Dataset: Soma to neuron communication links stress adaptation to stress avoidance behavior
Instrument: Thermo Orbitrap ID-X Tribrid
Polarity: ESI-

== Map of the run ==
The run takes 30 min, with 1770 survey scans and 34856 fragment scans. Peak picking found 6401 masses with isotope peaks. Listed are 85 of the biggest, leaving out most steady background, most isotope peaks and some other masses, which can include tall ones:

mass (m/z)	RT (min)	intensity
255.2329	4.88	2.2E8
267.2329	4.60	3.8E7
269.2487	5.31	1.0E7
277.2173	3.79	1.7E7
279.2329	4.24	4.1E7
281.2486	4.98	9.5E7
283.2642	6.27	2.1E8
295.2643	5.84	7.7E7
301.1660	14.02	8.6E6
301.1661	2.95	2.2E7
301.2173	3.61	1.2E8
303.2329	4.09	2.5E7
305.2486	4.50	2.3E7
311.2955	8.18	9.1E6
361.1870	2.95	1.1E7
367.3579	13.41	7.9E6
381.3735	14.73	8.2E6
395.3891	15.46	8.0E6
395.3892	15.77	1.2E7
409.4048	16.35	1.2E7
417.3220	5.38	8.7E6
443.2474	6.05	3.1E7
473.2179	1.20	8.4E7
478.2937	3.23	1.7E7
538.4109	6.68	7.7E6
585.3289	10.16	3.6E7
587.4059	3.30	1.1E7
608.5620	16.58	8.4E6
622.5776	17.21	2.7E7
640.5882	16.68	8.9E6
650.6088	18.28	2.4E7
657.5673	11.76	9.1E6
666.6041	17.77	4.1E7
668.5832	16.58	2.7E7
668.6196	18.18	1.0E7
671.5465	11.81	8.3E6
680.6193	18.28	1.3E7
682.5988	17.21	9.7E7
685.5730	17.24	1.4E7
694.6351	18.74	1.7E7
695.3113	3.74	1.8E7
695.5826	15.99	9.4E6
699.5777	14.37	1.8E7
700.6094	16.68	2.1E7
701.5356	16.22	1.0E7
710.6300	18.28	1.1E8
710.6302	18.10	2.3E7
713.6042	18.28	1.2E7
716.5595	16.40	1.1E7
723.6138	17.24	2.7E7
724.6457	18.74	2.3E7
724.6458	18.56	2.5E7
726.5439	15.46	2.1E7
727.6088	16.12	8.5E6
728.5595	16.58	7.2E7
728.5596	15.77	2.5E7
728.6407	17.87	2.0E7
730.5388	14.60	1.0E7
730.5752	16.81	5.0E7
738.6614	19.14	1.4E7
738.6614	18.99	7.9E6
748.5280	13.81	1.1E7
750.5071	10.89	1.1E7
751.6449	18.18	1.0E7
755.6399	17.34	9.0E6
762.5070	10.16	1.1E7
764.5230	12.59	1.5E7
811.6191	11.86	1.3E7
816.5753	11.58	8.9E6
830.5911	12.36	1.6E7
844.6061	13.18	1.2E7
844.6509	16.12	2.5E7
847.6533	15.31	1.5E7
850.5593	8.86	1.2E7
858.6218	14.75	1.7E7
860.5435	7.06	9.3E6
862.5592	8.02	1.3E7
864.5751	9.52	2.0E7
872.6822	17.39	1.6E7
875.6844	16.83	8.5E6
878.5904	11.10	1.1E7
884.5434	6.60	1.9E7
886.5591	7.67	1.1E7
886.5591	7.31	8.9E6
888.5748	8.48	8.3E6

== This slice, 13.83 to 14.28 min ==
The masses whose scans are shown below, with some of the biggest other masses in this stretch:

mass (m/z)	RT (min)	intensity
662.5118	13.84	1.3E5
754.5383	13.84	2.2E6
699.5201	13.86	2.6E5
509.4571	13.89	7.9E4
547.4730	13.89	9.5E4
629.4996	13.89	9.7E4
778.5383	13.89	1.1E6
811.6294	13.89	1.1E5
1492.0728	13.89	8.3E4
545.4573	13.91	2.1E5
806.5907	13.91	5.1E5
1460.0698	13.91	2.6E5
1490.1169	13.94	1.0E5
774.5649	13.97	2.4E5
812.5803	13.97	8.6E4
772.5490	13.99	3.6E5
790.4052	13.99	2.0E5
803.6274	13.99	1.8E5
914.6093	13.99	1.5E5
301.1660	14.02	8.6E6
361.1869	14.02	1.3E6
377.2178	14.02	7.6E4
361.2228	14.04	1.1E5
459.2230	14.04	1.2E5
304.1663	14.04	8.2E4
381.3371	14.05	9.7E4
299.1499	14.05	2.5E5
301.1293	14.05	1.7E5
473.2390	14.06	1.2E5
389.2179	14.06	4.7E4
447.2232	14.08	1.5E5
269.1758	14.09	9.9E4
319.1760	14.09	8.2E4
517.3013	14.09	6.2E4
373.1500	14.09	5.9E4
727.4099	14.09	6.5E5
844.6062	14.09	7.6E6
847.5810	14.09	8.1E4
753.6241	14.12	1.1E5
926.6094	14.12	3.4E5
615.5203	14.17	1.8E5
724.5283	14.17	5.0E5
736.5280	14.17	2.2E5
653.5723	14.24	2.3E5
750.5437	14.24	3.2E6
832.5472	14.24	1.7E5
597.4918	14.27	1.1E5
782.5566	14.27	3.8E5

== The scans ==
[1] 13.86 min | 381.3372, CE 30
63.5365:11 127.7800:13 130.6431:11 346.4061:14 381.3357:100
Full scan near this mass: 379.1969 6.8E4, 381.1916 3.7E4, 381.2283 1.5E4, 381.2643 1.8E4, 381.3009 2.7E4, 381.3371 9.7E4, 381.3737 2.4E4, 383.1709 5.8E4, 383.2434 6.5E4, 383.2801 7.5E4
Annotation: Ion formula probably C24H45O3-. This scan alone may not settle the call. The spectrum may be mixed.

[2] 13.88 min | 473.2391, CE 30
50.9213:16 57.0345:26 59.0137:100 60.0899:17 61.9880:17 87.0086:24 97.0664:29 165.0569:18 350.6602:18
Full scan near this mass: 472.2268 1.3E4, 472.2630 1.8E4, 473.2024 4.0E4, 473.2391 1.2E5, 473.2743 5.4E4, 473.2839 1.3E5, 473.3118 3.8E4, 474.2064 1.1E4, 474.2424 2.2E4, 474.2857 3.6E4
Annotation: Ion formula probably C23H37O10-. This scan alone may not settle the call. The spectrum may be mixed.
Peak assignments:
57.0345 = C3H5O-
59.0137 = C2H3O2-
87.0086 = C3H3O3-
97.0664 = C6H9O-

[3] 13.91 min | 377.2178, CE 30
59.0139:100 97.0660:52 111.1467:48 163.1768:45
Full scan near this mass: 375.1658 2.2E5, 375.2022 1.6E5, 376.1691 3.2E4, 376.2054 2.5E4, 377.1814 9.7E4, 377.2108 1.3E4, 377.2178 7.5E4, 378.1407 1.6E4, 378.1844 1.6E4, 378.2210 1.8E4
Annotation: Ion formula probably C18H33O8-. The spectrum may be mixed.
Peak assignments:
59.0139 = C2H3O2-
97.0660 = C6H9O-

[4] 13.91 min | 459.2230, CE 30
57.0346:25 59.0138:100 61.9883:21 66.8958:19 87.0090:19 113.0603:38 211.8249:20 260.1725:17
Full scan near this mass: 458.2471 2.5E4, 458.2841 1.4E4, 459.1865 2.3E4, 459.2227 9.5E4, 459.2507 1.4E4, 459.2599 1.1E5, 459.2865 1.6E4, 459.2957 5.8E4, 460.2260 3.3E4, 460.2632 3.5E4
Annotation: Ion formula C22H35O10-; adduct and structure open. This scan alone may not settle the call. The spectrum may be mixed.
Peak assignments:
57.0346 = C3H5O-
59.0138 = C2H3O2-
87.0090 = C3H3O3-
113.0603 = C6H9O2-

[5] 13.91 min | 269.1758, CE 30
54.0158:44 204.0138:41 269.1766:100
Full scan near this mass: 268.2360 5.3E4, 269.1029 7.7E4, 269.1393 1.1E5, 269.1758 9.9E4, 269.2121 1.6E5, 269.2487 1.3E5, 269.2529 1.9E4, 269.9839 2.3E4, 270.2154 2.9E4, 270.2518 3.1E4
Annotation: Ion formula probably C15H25O4-. This scan alone may not settle the call. The spectrum may be mixed.

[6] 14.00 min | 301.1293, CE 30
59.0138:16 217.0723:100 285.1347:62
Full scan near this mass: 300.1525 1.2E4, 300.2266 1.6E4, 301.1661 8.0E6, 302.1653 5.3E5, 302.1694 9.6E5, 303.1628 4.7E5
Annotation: Ion formula probably C14H21O7-. This scan alone may not settle the call. The spectrum may be mixed.
Peak assignments:
59.0138 = C2H3O2-
217.0723 = C9H13O6- (C5H8O lost)

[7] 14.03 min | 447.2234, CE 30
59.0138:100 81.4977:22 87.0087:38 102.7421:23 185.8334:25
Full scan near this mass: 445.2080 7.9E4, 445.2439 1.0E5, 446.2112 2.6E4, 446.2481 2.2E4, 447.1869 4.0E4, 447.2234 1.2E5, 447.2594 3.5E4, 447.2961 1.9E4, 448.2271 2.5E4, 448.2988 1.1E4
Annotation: Ion formula probably C21H35O10-.
Peak assignments:
59.0138 = C2H3O2-
87.0087 = C3H3O3-

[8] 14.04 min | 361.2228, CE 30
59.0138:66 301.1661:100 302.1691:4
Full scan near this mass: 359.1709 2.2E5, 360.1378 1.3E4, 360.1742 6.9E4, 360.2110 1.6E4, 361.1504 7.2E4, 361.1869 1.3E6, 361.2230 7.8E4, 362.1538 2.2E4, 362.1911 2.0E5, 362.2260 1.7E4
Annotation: Ion formula C18H33O7-; adduct and structure open. This scan alone may not settle the call. The spectrum may be mixed.
Peak assignments:
59.0138 = C2H3O2-
301.1661 = C15H25O6- (C3H8O lost)

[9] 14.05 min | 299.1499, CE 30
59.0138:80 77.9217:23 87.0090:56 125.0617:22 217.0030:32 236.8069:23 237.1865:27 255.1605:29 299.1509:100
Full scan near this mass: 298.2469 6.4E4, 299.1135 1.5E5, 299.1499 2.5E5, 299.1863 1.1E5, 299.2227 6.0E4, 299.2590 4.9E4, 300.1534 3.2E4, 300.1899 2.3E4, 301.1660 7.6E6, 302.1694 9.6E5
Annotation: Ion formula C15H23O6-; adduct and structure open. This scan alone may not settle the call. The spectrum may be mixed.
Peak assignments:
59.0138 = C2H3O2-
87.0090 = C3H3O3-
125.0617 = C7H9O2- (C8H14O4 lost)
255.1605 = C14H23O4- (CO2 lost)
299.1509 = C15H23O6- precursor

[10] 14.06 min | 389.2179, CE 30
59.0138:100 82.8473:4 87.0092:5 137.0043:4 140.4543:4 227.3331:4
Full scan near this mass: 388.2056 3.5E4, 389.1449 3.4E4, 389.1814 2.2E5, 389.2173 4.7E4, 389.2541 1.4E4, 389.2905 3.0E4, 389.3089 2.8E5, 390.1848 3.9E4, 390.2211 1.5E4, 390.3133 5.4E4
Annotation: Ion formula probably C19H33O8-. The spectrum may be mixed.
Peak assignments:
59.0138 = C2H3O2-
87.0092 = C3H3O3-

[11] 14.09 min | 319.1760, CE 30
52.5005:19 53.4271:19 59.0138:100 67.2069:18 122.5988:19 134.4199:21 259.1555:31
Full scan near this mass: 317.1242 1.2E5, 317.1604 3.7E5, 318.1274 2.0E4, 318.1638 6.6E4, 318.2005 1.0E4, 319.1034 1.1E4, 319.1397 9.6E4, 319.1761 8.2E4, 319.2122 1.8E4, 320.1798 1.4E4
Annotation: Ion formula C15H27O7-; adduct and structure open. The spectrum may be mixed.
Peak assignments:
59.0138 = C2H3O2-
259.1555 = C13H23O5- (C2H4O2 lost)

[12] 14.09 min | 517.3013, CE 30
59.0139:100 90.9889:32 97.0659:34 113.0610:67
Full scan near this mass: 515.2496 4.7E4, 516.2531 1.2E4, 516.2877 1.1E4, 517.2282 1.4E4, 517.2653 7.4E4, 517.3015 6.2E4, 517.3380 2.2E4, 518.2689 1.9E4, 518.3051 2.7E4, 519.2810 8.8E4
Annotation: Ion formula probably C26H45O10-. This ion alone may not settle the call. The spectrum may be mixed.
Peak assignments:
59.0139 = C2H3O2-
97.0659 = C6H9O-
113.0610 = C6H9O2-

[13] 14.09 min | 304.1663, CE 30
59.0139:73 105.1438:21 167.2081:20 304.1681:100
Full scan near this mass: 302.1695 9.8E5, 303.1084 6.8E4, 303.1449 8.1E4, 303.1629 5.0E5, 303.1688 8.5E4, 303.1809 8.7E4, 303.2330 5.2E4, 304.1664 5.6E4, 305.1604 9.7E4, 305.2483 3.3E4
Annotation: Ion formula probably C16H22N3O3-.
Peak assignments:
59.0139 = C2H3O2-
304.1681 = C16H22N3O3- precursor

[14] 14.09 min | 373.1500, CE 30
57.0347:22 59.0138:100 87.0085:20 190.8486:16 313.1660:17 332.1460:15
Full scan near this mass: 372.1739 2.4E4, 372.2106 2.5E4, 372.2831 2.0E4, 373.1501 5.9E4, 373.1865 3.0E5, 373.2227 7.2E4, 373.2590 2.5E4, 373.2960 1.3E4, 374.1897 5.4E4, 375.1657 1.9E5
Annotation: Ion formula C17H25O9-; adduct and structure open. This scan alone may not settle the call. The spectrum may be mixed.
Peak assignments:
57.0347 = C3H5O-
59.0138 = C2H3O2-
87.0085 = C3H3O3-

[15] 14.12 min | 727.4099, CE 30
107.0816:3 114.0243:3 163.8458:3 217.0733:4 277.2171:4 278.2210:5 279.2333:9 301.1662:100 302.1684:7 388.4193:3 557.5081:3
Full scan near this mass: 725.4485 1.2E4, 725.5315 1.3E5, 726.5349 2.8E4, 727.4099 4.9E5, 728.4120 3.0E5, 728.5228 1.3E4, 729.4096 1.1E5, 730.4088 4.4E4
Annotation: No annotation.

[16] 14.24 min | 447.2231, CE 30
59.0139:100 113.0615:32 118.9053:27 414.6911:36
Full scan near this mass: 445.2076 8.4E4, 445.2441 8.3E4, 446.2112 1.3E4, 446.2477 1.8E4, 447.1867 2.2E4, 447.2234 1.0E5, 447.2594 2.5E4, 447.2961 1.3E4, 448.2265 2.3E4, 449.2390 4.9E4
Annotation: Ion formula C21H35O10-; adduct and structure open.
Peak assignments:
59.0139 = C2H3O2-
113.0615 = C6H9O2-

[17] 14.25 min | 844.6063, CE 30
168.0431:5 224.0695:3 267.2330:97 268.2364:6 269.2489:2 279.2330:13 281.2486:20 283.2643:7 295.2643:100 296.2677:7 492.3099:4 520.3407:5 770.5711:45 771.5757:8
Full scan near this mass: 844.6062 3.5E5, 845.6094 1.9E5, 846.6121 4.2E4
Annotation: Fragments are those of a phosphatidylcholine. Mass fits PC 17:1_19:1, C44H84NO8P, as [M+CH3COO]-. Double-bond positions are not determined.
Peak assignments:
168.0431 = C4H11NO4P-
267.2330 = C17H31O2-
279.2330 = C18H31O2-
281.2486 = C18H33O2-
283.2643 = C18H35O2-
295.2643 = C19H35O2-
492.3099 = C24H47NO7P-
520.3407 = C26H51NO7P-
770.5711 = C43H81NO8P- (C3H6O2 lost)

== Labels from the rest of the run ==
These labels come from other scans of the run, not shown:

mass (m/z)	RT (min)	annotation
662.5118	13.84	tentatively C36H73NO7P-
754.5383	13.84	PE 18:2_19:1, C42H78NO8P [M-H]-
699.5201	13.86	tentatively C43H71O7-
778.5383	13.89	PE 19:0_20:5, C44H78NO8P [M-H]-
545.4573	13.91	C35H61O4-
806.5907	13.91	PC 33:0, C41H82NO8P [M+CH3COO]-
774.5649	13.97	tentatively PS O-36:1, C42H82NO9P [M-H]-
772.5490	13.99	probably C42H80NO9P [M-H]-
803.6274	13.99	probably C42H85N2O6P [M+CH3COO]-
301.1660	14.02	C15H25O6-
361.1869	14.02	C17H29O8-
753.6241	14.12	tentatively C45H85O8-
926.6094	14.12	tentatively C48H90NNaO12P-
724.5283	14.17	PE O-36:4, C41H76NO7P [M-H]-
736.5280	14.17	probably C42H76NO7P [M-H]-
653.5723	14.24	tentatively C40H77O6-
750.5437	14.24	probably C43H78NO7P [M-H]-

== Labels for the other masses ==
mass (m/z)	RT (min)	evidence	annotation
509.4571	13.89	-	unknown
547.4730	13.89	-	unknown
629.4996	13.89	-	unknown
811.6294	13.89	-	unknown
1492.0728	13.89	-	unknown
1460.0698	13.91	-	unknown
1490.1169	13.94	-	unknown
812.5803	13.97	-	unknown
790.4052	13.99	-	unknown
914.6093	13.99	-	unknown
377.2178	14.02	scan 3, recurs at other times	tentatively C18H33O8- (the spectrum may be mixed) (perhaps background, or a peak's tail)
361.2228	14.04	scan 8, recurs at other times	probably C18H33O7- (the spectrum may be mixed) (perhaps background, or a peak's tail)
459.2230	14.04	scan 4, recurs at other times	probably C22H35O10- (the spectrum may be mixed) (perhaps background, or a peak's tail)
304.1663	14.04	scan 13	tentatively C16H22N3O3-
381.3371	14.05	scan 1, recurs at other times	tentatively C24H45O3- (the spectrum may be mixed) (perhaps background, or a peak's tail)
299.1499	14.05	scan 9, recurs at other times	probably C15H23O6- (the spectrum may be mixed) (perhaps background, or a peak's tail)
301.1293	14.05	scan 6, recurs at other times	tentatively C14H21O7- (the spectrum may be mixed) (perhaps background, or a peak's tail)
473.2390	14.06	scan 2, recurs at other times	tentatively C23H37O10- (the spectrum may be mixed) (perhaps background, or a peak's tail)
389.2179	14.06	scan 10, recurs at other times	tentatively C19H33O8- (the spectrum may be mixed) (perhaps background, or a peak's tail)
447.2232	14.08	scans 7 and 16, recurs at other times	tentatively C21H35O10- (perhaps background, or a peak's tail)
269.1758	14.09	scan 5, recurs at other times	tentatively C15H25O4- (the spectrum may be mixed) (perhaps background, or a peak's tail)
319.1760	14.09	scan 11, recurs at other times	C15H27O7- (the spectrum may be mixed) (perhaps background, or a peak's tail)
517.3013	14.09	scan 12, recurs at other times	tentatively C26H45O10- (the spectrum may be mixed) (perhaps background, or a peak's tail)
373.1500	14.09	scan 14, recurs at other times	probably C17H25O9- (the spectrum may be mixed) (perhaps background, or a peak's tail)
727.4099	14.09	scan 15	unknown
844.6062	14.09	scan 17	PC 17:1_19:1, C44H84NO8P [M+CH3COO]-
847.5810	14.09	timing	probably [M+NO3]- of the molecule that gives 844.6062 (PC 17:1_19:1)
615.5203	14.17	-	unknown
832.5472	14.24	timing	probably [M-H+CH3COONa]- of the molecule that gives 750.5437 (C43H78NO7P)
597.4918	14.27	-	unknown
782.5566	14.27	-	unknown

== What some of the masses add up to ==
- At 14.09 min, 2 masses probably come from one molecule, PC 17:1_19:1 (C44H84NO8P): 844.6062 [M+CH3COO]- and 847.5810 [M+NO3]-.
- At 14.24 min, 2 masses probably come from one molecule, C43H78NO7P: 750.5437 [M-H]- and 832.5472 [M-H+CH3COONa]-.